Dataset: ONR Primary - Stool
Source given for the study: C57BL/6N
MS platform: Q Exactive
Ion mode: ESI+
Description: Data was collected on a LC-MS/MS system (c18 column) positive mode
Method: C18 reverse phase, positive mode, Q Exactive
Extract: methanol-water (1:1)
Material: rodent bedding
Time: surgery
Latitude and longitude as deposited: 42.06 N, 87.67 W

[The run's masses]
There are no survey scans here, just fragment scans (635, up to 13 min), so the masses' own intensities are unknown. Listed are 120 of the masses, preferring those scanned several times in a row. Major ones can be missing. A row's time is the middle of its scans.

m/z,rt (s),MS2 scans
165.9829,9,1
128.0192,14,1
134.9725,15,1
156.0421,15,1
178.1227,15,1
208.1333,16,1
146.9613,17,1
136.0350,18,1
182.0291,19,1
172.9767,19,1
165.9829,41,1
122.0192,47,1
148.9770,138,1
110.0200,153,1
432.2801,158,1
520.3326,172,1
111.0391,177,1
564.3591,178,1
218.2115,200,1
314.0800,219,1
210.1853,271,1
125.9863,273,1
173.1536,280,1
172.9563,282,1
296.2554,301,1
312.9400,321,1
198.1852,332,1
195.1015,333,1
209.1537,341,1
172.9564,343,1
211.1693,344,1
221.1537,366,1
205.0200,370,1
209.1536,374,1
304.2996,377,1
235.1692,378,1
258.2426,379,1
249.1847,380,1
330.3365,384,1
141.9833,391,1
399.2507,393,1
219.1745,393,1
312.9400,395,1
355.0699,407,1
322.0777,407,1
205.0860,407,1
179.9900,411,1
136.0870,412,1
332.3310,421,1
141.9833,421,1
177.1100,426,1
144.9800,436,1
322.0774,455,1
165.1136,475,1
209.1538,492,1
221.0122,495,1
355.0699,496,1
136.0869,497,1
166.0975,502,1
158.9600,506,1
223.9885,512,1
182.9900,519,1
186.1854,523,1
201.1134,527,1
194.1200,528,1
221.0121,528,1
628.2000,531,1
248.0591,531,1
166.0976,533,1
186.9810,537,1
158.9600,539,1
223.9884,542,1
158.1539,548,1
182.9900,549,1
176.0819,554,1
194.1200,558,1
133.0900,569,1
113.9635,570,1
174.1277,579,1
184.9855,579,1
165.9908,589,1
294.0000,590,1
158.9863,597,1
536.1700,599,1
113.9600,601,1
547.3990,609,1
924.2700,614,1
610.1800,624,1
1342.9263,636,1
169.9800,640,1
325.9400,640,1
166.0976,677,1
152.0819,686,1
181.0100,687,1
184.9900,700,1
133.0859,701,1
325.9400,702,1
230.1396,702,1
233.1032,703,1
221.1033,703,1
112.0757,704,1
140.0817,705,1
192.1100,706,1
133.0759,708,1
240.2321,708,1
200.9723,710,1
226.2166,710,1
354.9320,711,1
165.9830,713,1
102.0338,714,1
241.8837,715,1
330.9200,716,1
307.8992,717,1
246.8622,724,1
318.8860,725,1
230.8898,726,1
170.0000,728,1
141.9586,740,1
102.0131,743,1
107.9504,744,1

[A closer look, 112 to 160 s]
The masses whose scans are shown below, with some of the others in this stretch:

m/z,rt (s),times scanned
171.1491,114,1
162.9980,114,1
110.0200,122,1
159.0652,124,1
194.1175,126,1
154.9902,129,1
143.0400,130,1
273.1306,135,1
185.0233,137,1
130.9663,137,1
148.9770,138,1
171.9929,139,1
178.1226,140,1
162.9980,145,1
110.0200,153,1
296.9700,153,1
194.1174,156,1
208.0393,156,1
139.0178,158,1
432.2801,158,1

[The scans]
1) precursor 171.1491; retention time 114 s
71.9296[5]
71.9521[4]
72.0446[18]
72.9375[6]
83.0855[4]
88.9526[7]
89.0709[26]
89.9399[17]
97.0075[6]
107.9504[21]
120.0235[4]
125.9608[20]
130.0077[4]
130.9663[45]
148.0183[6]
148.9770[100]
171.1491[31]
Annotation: Ion formula probably C9H19N2O+. Some main peaks are unassigned, so the spectrum may be mixed.

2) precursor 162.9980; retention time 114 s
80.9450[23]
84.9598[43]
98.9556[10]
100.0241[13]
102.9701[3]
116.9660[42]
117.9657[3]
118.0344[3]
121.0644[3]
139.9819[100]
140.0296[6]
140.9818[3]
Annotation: Reads as inorganic or metal-containing ion.

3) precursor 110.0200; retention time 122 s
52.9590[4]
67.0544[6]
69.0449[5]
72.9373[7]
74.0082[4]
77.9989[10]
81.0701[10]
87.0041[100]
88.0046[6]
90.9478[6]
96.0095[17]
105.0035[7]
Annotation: Reads as inorganic or metal-containing ion. This scan alone may not settle the call.

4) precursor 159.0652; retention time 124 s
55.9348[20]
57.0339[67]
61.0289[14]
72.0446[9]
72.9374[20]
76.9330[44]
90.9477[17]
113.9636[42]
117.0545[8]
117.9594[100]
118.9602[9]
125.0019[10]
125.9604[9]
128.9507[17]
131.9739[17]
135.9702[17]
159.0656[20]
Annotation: Ion formula probably C7H11O4+. This scan alone may not settle the call. Some main peaks are unassigned, so the spectrum may be mixed.

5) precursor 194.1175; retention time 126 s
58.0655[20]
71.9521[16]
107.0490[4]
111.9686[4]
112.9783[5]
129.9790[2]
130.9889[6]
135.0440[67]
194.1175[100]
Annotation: C11H16NO2+; most likely C11H16NO2 as [M]+. No structure assigned.
Possible structures for C11H16NO2 [M]+ (probability):
(4-carboxyphenyl)methyl-trimethylazanium, C[N+](C)(C)Cc1ccc(C(=O)O)cc1: 0.48
(3-carboxyphenyl)methyl-trimethylazanium, C[N+](C)(C)Cc1cccc(C(=O)O)c1: 0.03
not listed: 0.49
Assigned peaks:
m/z 194.1175 C11H16NO2+ precursor
m/z 135.0440 C8H7O2+ (loss of C3H9N)
m/z 107.0490 C7H7O+ (loss of C4H9NO)
m/z 58.0655 C3H8N+ (loss of C8H8O2)

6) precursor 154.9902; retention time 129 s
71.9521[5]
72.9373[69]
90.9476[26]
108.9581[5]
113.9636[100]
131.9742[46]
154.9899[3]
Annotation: Reads as inorganic or metal-containing ion.

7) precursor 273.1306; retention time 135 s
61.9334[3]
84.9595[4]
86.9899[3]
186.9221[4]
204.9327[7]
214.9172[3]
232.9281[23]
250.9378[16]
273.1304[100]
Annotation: Reads as inorganic or metal-containing ion.

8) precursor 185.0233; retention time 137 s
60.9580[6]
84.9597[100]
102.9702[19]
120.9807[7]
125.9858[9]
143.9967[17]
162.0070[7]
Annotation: Reads as inorganic or metal-containing ion.

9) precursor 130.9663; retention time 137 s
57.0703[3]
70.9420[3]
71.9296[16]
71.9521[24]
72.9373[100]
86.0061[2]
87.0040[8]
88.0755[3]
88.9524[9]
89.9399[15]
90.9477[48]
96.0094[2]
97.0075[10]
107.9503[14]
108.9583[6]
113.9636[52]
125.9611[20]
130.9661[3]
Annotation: Reads as inorganic or metal-containing ion.

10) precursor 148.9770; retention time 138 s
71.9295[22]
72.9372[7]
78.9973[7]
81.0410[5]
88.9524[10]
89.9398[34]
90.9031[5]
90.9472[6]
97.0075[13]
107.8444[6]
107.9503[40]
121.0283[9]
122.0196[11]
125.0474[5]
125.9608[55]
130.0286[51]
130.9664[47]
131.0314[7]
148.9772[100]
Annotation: Reads as inorganic or metal-containing ion.

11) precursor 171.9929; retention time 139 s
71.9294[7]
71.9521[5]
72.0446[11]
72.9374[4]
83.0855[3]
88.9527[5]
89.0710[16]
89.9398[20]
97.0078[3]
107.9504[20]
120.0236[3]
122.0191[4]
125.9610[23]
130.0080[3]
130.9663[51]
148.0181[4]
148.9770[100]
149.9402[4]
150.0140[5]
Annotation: Reads as inorganic or metal-containing ion.

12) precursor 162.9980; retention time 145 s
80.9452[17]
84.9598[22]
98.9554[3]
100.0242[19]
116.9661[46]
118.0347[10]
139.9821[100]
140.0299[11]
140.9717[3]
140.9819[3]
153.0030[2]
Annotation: Reads as inorganic or metal-containing ion.

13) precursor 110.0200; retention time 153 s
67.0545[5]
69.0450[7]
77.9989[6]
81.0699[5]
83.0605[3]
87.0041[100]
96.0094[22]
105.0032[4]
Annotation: Reads as inorganic or metal-containing ion. This scan alone may not settle the call.

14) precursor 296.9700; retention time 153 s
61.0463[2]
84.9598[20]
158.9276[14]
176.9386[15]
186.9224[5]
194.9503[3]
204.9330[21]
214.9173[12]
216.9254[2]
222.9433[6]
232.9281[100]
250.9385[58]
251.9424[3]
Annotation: Reads as inorganic or metal-containing ion.

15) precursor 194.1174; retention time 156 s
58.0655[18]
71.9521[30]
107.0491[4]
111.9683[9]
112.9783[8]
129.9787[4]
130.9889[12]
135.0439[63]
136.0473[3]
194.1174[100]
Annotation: C11H16NO2+; most likely C11H16NO2 as [M]+. No structure assigned.
Possible structures for C11H16NO2 [M]+ (probability):
(4-carboxyphenyl)methyl-trimethylazanium, C[N+](C)(C)Cc1ccc(C(=O)O)cc1: 0.48
(3-carboxyphenyl)methyl-trimethylazanium, C[N+](C)(C)Cc1cccc(C(=O)O)c1: 0.03
not listed: 0.49
Assigned peaks:
m/z 194.1174 C11H16NO2+ precursor
m/z 135.0439 C8H7O2+ (loss of C3H9N)
m/z 107.0491 C7H7O+ (loss of C4H9NO)
m/z 58.0655 C3H8N+ (loss of C8H8O2)

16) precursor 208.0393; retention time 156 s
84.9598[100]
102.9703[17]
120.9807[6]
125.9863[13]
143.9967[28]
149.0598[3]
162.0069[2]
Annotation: Probably not a sample metabolite as such: calcium adduct ion, CaC7H10N3O2+.

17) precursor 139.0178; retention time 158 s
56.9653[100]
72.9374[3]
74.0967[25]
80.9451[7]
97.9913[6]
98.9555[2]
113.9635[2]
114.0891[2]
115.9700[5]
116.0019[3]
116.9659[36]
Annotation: Reads as inorganic or metal-containing ion.

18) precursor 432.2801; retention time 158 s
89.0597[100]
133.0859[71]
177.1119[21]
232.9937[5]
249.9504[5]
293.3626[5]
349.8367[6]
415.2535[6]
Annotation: [M+NH4]+ of C18H38O10, probably Nonaethylene glycol, OCCOCCOCCOCCOCCOCCOCCOCCOCCO.
Possible structures for C18H38O10 [M+NH4]+ (probability):
Nonaethylene glycol, OCCOCCOCCOCCOCCOCCOCCOCCOCCO: 0.87
not listed: 0.13
Assigned peaks:
m/z 415.2535 C18H39O10+ (loss of NH3)
m/z 177.1119 C8H17O4+
m/z 133.0859 C6H13O3+
m/z 89.0597 C4H9O2+

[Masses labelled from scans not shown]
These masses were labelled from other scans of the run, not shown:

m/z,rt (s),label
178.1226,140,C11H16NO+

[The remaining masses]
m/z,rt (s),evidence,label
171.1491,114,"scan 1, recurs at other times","tentatively C9H19N2O+ (the spectrum may be mixed) (perhaps background, or a peak's tail)"
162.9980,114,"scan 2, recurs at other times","probably an inorganic or metal-containing ion (perhaps background, or a peak's tail)"
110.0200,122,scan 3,probably an inorganic or metal-containing ion
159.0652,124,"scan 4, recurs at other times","tentatively C7H11O4+ (the spectrum may be mixed) (perhaps background, or a peak's tail)"
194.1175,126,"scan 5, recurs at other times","probably C11H16NO2 [M]+ (perhaps background, or a peak's tail)"
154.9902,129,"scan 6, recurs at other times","probably an inorganic or metal-containing ion (perhaps background, or a peak's tail)"
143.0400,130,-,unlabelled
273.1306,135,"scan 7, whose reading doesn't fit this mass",unlabelled
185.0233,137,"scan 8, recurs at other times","probably an inorganic or metal-containing ion (perhaps background, or a peak's tail)"
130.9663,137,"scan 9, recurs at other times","probably an inorganic or metal-containing ion (perhaps background, or a peak's tail)"
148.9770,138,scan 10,probably an inorganic or metal-containing ion
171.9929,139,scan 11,probably an inorganic or metal-containing ion
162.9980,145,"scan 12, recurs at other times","probably an inorganic or metal-containing ion (perhaps background, or a peak's tail)"
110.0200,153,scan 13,probably an inorganic or metal-containing ion
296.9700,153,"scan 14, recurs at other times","probably an inorganic or metal-containing ion (perhaps background, or a peak's tail)"
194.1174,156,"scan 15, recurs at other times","probably C11H16NO2 [M]+ (perhaps background, or a peak's tail)"
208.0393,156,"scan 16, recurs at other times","probably a calcium adduct ion (perhaps background, or a peak's tail)"
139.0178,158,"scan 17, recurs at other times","probably an inorganic or metal-containing ion (perhaps background, or a peak's tail)"
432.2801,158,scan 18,"likely Nonaethylene glycol, C18H38O10 [M+NH4]+, usually a lab contaminant"